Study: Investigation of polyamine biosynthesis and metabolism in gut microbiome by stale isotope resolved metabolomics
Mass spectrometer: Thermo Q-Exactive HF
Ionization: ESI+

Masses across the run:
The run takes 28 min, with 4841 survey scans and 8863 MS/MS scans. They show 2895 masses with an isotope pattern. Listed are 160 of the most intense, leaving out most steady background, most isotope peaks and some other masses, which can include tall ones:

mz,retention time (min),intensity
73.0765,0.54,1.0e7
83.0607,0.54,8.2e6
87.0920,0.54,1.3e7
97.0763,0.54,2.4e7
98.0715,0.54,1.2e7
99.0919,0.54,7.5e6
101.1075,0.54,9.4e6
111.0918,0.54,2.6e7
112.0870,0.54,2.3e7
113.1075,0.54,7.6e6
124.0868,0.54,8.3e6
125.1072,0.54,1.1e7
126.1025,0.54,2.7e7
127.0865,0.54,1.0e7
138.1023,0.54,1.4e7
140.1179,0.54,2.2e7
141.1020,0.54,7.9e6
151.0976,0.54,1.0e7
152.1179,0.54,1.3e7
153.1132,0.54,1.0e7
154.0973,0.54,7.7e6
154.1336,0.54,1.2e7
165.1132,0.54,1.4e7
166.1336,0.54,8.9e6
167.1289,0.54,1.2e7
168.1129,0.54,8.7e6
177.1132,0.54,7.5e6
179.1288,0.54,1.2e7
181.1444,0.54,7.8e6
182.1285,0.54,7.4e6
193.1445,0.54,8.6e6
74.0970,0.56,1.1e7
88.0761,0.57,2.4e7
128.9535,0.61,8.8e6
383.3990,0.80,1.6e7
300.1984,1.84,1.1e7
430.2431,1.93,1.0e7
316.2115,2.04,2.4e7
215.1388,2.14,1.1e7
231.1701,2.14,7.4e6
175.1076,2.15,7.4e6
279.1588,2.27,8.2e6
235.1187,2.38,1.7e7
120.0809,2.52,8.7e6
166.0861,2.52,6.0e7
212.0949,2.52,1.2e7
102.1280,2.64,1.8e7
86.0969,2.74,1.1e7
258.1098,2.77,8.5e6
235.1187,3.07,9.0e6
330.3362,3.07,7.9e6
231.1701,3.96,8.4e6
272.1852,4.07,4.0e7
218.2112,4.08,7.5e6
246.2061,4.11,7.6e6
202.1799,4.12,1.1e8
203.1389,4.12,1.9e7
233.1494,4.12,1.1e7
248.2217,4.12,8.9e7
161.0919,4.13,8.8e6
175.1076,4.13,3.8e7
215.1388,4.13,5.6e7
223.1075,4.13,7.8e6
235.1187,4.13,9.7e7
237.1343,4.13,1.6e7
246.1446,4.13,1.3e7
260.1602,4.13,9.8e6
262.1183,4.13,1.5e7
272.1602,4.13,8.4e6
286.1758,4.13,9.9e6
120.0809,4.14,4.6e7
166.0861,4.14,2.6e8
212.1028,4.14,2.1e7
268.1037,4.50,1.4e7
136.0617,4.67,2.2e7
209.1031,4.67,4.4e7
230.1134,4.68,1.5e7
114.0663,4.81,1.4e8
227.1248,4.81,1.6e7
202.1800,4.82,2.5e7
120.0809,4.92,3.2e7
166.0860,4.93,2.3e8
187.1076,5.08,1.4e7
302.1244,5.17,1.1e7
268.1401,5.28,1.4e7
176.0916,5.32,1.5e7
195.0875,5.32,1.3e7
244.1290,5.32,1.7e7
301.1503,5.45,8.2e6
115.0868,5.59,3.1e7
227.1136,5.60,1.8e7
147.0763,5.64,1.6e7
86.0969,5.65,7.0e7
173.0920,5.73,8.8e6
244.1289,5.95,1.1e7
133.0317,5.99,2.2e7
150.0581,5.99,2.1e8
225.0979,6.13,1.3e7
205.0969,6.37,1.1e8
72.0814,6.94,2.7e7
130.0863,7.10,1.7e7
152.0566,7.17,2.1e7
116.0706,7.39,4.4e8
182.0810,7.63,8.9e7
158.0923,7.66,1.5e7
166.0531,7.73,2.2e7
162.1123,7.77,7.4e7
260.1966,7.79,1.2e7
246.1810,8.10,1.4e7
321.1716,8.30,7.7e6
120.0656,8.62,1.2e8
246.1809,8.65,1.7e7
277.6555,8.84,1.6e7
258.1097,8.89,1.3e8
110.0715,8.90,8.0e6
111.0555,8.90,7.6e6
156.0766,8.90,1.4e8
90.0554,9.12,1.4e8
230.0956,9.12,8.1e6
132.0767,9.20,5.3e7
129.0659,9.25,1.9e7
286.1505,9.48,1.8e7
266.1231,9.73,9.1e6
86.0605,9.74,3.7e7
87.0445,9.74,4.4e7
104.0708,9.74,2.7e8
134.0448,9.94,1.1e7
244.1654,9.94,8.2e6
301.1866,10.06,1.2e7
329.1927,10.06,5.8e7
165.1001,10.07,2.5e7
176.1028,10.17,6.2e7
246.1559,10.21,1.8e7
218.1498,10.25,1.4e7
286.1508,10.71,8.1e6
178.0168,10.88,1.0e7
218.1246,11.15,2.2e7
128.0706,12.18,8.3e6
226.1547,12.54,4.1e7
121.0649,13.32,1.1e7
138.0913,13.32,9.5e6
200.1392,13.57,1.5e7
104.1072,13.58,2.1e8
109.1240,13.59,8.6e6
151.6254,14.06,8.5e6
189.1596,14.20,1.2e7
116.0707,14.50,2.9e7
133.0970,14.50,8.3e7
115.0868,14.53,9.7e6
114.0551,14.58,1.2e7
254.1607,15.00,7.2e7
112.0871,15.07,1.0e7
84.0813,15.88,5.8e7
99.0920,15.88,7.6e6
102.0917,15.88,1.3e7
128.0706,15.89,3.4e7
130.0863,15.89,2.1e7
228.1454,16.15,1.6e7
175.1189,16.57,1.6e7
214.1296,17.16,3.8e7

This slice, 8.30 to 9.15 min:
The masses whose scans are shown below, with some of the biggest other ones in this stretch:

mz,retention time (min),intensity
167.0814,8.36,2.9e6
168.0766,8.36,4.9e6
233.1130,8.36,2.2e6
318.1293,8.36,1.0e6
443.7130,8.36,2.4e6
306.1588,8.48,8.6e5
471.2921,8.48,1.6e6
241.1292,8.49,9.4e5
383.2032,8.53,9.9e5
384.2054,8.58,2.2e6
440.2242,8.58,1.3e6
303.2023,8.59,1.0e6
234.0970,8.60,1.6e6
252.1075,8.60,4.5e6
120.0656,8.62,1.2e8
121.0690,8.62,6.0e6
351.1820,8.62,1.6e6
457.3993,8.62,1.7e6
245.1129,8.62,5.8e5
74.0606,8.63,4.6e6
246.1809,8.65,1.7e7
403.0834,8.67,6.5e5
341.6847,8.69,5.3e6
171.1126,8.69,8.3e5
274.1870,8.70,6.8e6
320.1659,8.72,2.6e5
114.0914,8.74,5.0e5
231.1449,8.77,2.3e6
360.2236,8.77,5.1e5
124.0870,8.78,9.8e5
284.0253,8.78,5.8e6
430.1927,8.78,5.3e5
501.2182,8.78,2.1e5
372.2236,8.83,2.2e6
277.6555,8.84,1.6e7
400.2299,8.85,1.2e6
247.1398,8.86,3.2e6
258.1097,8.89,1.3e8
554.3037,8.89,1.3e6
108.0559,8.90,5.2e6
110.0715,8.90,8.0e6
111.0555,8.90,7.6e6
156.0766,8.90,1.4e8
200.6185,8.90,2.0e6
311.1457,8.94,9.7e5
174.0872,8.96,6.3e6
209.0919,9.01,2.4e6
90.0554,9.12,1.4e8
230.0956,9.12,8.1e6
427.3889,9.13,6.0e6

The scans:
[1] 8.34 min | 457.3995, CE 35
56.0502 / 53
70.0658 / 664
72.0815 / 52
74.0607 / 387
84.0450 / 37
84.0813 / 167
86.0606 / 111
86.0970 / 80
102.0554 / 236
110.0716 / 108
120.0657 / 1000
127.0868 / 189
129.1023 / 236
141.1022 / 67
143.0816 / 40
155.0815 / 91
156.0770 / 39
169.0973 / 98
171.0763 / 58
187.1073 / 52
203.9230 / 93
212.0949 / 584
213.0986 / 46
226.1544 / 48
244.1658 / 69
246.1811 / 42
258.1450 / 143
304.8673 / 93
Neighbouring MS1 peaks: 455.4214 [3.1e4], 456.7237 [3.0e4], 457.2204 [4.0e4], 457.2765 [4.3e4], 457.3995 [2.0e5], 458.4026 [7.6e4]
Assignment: Candidate ion formulas, none certain: C26H53N2O4+, score 0.61. If right, neutral C26H52N2O4, [M+H]+. Under C26H53N2O4+: peaks explained: 120.0657 C4H10NO3+, 102.0554 C4H8NO2+, 74.0607 C3H8NO+, 70.0658 C4H8N+.

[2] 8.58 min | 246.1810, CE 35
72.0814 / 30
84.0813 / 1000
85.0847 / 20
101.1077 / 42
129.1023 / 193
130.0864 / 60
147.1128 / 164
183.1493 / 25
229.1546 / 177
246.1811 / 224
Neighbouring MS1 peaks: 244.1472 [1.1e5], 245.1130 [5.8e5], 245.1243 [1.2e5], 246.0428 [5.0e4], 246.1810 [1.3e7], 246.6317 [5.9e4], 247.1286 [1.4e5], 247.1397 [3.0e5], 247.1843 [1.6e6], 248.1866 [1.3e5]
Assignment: Peaks explained: 229.1546 C11H21N2O3+, 147.1128 C6H15N2O2+, 130.0864 C6H12NO2+, 129.1023 C6H13N2O+, 101.1077 C5H13N2+, 84.0813 C5H10N+. C11H24N3O3+; most likely C11H23N3O3 as [M+H]+. No structure assigned. Likely class: Carboxylic acids and derivatives.

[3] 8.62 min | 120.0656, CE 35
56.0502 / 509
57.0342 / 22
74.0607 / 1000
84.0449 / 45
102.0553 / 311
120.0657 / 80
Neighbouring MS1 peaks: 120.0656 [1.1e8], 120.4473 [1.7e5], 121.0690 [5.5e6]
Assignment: Assigned ions: 102.0553 C4H8NO2+, 84.0449 C4H6NO+, 74.0607 C3H8NO+, 56.0502 C3H6N+. Composition C4H10NO3+; not identified further. Likely class: Carboxylic acids and derivatives.

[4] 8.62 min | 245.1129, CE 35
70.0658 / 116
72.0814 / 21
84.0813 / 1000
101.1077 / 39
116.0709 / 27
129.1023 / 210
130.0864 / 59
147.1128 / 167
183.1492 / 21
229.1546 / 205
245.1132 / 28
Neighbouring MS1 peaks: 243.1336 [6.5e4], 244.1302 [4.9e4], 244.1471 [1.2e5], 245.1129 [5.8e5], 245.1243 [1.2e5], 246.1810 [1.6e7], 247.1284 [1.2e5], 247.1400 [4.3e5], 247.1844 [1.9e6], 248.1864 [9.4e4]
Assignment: Assigned ions: 147.1128 C6H15N2O2+, 130.0864 C6H12NO2+, 129.1023 C6H13N2O+, 84.0813 C5H10N+, 70.0658 C4H8N+. C10H17N2O5+; most likely C10H16N2O5 as [M+H]+. No structure assigned. Likely class: Carboxylic acids and derivatives.
Possible structures for C10H16N2O5 [M+H]+ (probability): Prolylglutamic acid, O=C(O)CCC(NC(=O)C1CCCN1)C(=O)O 0.06; 6-amino-2-[[(Z)-3-carboxyprop-2-enoyl]amino]hexanoic acid, NCCCCC(NC(=O)C=CC(=O)O)C(=O)O 0.04; something else 0.90

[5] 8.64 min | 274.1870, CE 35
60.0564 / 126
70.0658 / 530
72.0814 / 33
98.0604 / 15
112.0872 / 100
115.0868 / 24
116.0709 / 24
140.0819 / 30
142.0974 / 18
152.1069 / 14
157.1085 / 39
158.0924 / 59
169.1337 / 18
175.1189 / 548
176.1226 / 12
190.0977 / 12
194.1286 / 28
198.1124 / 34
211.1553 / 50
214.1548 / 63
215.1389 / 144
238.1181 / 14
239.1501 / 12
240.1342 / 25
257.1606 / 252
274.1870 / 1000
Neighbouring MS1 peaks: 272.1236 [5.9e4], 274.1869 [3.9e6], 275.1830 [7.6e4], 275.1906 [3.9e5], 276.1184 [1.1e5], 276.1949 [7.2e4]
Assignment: Assigned product ions: 257.1606 C11H21N4O3+, 215.1389 C10H19N2O3+, 175.1189 C6H15N4O2+, 70.0658 C4H8N+. Composition C11H24N5O3+; not identified further. Likely class: Carboxylic acids and derivatives.

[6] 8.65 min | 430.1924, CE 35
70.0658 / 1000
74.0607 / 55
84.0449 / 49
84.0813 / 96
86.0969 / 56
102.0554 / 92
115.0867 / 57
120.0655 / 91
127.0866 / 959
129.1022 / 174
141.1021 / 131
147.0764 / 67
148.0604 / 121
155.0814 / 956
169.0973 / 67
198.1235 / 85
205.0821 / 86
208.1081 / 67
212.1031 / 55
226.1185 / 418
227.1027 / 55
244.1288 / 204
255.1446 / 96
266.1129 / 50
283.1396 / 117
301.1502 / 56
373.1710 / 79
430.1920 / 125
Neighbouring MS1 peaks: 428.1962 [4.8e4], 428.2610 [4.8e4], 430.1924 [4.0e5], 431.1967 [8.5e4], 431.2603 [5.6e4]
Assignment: Fragment formulas: 244.1288 C10H18N3O4+, 226.1185 C10H16N3O3+, 155.0814 C7H11N2O2+, 129.1022 C6H13N2O+, 127.0866 C6H11N2O+, 70.0658 C4H8N+. C17H28N5O8+; most likely C17H27N5O8 as [M+H]+. No structure assigned. Likely class: Polypeptides.
Possible structures for C17H27N5O8 [M+H]+ (probability): CC(NC(=O)C1CCCN1C(=O)CN)C(=O)NCC(=O)NC(CCC(=O)O)C(=O)O (in silico) 0.22; something else 0.78

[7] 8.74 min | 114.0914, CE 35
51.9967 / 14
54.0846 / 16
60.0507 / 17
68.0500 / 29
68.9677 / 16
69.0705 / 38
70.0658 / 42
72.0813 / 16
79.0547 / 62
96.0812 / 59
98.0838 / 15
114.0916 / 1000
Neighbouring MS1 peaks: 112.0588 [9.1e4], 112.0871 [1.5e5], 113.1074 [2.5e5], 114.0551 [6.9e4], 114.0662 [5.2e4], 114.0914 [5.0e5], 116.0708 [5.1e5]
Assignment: Fragment formulas: 96.0812 C6H10N+, 79.0547 C6H7+, 70.0658 C4H8N+. C6H12NO+; most likely C6H11NO as [M+H]+. No structure assigned.
Possible structures for C6H13NO2 [M+H-H2O]+ (probability): Aminocaproic acid, NCCCCCC(=O)O 0.08; Leucine, CC(C)CC(N)C(=O)O 0.03; something else 0.89

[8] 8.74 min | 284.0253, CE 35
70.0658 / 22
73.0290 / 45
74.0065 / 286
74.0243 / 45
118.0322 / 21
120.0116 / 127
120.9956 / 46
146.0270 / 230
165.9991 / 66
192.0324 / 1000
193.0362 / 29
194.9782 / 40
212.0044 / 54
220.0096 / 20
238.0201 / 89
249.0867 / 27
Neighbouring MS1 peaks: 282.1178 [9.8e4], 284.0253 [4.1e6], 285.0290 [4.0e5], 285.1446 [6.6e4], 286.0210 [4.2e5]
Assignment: C8H14NO6S2+; most likely C8H13NO6S2 as [M+H]+. No structure assigned. Likely class: Carboxylic acids and derivatives.
Possible structures for C8H13NO6S2 [M+H]+ (probability): CC(O)C(=O)NC(CSSCC(=O)O)C(=O)O (in silico) 0.12; something else 0.88

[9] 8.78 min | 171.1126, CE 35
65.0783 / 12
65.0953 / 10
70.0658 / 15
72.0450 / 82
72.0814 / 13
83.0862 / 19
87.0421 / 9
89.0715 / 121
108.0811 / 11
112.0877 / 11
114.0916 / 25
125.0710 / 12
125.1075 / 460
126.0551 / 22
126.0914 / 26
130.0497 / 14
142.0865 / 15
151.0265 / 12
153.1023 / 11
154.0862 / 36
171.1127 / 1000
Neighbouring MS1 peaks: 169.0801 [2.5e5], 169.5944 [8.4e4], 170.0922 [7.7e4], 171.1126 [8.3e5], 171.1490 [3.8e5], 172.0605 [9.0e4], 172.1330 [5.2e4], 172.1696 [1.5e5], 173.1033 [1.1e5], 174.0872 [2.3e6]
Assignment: Peaks explained: 125.1075 C7H13N2+, 89.0715 C3H9N2O+. Composition C8H15N2O2+; not identified further.

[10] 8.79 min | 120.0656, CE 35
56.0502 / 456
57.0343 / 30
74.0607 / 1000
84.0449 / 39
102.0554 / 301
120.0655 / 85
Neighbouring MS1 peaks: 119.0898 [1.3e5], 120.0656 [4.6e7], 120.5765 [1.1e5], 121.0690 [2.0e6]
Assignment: Fragment formulas: 74.0607 C3H8NO+, 56.0502 C3H6N+. Composition C4H10NO3+; not identified further. Likely class: Carboxylic acids and derivatives.

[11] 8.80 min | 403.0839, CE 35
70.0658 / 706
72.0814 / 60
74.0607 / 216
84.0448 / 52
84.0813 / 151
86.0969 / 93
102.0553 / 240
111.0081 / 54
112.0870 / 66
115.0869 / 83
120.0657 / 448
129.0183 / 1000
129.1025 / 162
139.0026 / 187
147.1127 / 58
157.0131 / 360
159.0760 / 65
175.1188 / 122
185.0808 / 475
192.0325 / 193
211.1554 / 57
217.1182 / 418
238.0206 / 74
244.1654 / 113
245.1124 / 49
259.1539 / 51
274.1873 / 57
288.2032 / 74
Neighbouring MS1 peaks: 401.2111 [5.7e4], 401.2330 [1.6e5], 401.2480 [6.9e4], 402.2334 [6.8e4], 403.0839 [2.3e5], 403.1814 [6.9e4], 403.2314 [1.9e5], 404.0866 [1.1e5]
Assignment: By mass alone: 129.0183 C5H5O4+, 120.0657 C4H10NO3+, 102.0553 C4H8NO2+, 74.0607 C3H8NO+, 70.0658 C4H8N+. Commonly read as 70.0658 (proline immonium), though other structures fit. The spectrum may be mixed.

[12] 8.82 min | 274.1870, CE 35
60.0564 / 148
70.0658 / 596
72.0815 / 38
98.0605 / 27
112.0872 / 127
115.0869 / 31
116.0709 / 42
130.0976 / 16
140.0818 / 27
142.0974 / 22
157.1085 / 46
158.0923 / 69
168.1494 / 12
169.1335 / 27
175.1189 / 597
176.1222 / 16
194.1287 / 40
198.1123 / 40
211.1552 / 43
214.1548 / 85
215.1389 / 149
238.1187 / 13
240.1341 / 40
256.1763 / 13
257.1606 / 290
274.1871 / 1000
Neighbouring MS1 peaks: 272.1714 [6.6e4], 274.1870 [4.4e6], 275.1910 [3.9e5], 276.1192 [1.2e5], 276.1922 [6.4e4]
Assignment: Assigned ions: 257.1606 C11H21N4O3+, 215.1389 C10H19N2O3+, 214.1548 C10H20N3O2+, 175.1189 C6H15N4O2+, 112.0872 C5H10N3+, 70.0658 C4H8N+. C11H24N5O3+; most likely C11H23N5O3 as [M+H]+. No structure assigned. Likely class: Carboxylic acids and derivatives.
Possible structures for C11H23N5O3 [M+H]+ (probability): Arg-Val, CC(C)C(NC(=O)C(N)CCCNC(=N)N)C(=O)O 0.20; something else 0.80

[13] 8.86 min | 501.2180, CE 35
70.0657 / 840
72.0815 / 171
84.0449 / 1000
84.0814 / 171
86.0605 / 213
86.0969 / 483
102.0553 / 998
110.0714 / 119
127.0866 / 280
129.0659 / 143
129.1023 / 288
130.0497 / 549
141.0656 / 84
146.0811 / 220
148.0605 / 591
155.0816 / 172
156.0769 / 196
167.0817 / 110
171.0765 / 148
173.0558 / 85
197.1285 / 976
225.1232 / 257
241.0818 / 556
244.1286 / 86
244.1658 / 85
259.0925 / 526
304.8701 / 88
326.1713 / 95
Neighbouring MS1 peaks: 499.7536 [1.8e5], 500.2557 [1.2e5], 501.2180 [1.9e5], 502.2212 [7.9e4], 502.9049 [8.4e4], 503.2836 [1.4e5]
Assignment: Fragments: 197.1285 C10H17N2O2+, 102.0553 C4H8NO2+, 84.0449 C4H6NO+. C21H33N4O10+; most likely C21H32N4O10 as [M+H]+. No structure assigned.
Possible structures for C21H32N4O10 [M+H]+ (probability): CC(C)CC(NC(=O)C1CCC(=O)N1)C(=O)NC(CCC(=O)O)C(=O)NC(CCC(=O)O)C(=O)O (in silico) 0.13; CCC(C)C(NC(=O)C1CCC(=O)N1)C(=O)NC(CCC(=O)O)C(=O)NC(CCC(=O)O)C(=O)O (in silico) 0.05; something else 0.82

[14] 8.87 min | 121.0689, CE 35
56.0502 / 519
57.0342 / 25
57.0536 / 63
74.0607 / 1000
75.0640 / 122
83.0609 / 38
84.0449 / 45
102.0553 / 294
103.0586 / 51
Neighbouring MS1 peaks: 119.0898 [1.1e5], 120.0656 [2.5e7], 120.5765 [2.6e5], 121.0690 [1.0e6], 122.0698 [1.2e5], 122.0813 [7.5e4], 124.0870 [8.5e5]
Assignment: C4H10NO3+; most likely C4H9NO3 as [M+H]+. No structure assigned. Likely class: Carboxylic acids and derivatives. What was isolated is the M+1 isotope of that ion.

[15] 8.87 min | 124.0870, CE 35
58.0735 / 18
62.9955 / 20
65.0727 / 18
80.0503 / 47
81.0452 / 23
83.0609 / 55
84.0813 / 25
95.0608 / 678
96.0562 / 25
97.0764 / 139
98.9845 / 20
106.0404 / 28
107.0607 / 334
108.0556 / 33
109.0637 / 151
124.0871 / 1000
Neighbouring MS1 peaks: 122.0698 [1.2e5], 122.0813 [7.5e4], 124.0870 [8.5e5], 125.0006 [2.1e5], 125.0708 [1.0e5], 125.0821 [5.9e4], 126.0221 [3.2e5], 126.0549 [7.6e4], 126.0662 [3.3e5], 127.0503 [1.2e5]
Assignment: Peaks explained: 107.0607 C6H7N2+, 97.0764 C5H9N2+, 95.0608 C5H7N2+, 83.0609 C4H7N2+. Composition C6H10N3+; not identified further. Possibly formed in the source.

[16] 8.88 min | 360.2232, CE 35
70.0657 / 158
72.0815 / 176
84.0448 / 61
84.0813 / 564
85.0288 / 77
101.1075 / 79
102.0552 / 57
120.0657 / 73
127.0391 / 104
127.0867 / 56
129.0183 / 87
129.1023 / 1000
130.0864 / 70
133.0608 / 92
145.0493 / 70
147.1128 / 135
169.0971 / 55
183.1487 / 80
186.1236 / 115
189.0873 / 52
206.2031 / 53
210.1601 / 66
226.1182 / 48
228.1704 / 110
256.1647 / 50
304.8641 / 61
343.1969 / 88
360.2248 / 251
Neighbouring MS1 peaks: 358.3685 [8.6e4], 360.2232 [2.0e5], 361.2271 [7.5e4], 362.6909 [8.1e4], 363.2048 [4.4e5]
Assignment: Candidate ion formulas, none certain: C15H30N5O5+, score 0.82. If right, neutral C15H29N5O5, [M+H]+. Under C15H30N5O5+: fragments: 186.1236 C8H16N3O2+, 147.1128 C6H15N2O2+, 129.1023 C6H13N2O+, 84.0813 C5H10N+, 72.0815 C4H10N+, 70.0657 C4H8N+.

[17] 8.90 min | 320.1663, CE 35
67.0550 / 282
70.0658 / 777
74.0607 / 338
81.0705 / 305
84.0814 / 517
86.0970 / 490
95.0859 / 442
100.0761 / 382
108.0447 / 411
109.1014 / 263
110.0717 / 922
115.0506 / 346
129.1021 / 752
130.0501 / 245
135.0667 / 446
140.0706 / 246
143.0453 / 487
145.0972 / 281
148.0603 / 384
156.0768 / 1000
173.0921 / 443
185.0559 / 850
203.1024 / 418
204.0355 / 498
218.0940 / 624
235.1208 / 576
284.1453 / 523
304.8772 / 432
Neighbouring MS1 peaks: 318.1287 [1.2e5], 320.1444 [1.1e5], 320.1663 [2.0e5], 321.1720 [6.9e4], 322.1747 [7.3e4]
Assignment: Precursor loses 2 H2O to 284.1453. By mass alone: 135.0667 C6H7N4+, 110.0717 C5H8N3+, 86.0970 C5H12N+, 84.0814 C5H10N+, 70.0658 C4H8N+. Commonly read as 110.0717 (histidine immonium), 86.0970 (leucine or isoleucine immonium), 84.0814 (lysine or pipecolate immonium), though other structures fit.

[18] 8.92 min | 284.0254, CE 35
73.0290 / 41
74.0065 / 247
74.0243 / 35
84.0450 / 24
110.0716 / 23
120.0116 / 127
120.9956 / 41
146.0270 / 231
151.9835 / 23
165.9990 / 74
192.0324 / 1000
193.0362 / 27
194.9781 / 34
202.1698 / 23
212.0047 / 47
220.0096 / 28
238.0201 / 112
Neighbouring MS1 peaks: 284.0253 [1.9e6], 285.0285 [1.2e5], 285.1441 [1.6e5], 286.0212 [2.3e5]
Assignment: Fragment formulas: 192.0324 C6H10NO4S+, 146.0270 C5H8NO2S+, 120.0116 C3H6NO2S+, 74.0065 C2H4NS+. C8H14NO6S2+; most likely C8H13NO6S2 as [M+H]+. No structure assigned. Likely class: Carboxylic acids and derivatives.
Possible structures for C8H13NO6S2 [M+H]+ (probability): CC(O)C(=O)NC(CSSCC(=O)O)C(=O)O (in silico) 0.12; something else 0.88

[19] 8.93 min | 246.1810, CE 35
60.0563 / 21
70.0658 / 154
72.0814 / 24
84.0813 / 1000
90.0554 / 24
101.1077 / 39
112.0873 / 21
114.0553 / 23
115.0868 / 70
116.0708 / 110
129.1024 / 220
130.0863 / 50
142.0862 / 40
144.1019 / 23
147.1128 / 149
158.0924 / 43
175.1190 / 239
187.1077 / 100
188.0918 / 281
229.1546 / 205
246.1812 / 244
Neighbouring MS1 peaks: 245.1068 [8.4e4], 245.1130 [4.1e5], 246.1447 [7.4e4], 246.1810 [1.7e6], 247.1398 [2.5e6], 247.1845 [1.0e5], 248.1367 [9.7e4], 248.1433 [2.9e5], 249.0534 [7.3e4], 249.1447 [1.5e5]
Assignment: Peaks explained: 129.1024 C6H13N2O+, 84.0813 C5H10N+. [M+H]+ of C11H23N3O3; a weak lead is Lysylvaline, CC(C)C(NC(=O)C(N)CCCCN)C(=O)O or something close to it. Likely class: Carboxylic acids and derivatives.
Possible structures for C11H23N3O3 [M+H]+ (probability): Lysylvaline, CC(C)C(NC(=O)C(N)CCCCN)C(=O)O 0.20; something else 0.80

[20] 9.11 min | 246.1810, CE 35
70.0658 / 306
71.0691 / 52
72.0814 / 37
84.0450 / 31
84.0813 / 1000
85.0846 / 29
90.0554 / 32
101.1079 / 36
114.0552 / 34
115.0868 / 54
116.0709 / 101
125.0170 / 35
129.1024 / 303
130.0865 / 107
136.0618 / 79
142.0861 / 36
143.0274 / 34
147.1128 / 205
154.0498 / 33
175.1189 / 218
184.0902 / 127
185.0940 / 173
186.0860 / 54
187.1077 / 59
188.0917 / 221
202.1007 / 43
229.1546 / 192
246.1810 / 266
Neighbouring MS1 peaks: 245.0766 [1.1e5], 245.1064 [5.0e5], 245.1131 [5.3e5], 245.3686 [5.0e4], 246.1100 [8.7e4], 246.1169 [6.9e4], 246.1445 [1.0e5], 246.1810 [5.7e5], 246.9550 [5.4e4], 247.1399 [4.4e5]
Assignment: Assigned ions: 147.1128 C6H15N2O2+, 129.1024 C6H13N2O+, 84.0813 C5H10N+, 70.0658 C4H8N+. [M+H]+ of C11H23N3O3; a weak lead is Lysylvaline, CC(C)C(NC(=O)C(N)CCCCN)C(=O)O or something close to it. Likely class: Carboxylic acids and derivatives.
Possible structures for C11H23N3O3 [M+H]+ (probability): Lysylvaline, CC(C)C(NC(=O)C(N)CCCCN)C(=O)O 0.19; something else 0.81

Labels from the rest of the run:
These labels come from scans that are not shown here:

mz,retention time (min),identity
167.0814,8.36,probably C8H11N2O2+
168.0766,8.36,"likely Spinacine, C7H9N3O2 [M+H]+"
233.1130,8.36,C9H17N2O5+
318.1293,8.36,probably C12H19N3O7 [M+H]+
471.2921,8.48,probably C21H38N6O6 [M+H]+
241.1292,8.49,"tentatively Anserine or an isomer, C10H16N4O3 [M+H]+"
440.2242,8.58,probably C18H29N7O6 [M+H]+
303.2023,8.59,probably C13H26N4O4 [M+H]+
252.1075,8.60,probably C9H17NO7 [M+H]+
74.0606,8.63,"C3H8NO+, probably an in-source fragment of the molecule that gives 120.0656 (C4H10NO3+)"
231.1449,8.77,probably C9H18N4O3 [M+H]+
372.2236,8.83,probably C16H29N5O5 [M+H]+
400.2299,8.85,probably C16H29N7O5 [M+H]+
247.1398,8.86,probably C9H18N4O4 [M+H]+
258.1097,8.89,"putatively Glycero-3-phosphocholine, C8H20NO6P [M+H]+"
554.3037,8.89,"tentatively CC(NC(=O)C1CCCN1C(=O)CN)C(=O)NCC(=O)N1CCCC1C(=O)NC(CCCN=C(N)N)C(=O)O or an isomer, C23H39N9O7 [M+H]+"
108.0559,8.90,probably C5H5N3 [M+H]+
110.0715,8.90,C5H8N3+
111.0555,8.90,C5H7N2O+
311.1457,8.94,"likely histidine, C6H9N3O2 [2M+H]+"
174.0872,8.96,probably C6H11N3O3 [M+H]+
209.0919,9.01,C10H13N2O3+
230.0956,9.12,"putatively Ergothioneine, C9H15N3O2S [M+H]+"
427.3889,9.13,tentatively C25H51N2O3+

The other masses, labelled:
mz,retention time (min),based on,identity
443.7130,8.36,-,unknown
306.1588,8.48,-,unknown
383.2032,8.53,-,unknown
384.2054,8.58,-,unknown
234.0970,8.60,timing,probably [M+H-H2O]+ of the molecule that gives 252.1075 (C9H17NO7)
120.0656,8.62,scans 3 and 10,C4H10NO3+
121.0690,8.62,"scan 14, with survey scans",probably an isotope peak of 120.0656
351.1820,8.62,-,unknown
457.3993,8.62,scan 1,unknown
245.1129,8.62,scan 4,probably C10H16N2O5 [M+H]+
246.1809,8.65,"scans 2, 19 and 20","tentatively Lysylvaline or an isomer, C11H23N3O3 [M+H]+"
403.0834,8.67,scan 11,unknown
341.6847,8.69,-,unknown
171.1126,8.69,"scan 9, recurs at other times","C8H15N2O2+ (perhaps background, or a peak's tail)"
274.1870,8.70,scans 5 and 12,probably C11H23N5O3 [M+H]+
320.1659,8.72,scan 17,unknown
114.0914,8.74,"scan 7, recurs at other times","probably C6H11NO [M+H]+ (perhaps background, or a peak's tail)"
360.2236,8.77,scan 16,unknown
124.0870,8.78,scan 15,C6H10N3+
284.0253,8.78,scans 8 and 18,probably C8H13NO6S2 [M+H]+
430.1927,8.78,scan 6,probably C17H27N5O8 [M+H]+
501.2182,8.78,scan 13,probably C21H32N4O10 [M+H]+
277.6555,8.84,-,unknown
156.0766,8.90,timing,probably [M+H]+ of the molecule that gives 311.1457 (likely histidine)
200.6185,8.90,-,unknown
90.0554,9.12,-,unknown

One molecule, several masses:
- At 8.60 min, 2 masses probably come from one molecule, C9H17NO7: 252.1075 [M+H]+ and 234.0970 [M+H-H2O]+.
- At 8.94 min, 2 masses probably come from one molecule, likely histidine (C6H9N3O2): 311.1457 [2M+H]+ and 156.0766 [M+H]+.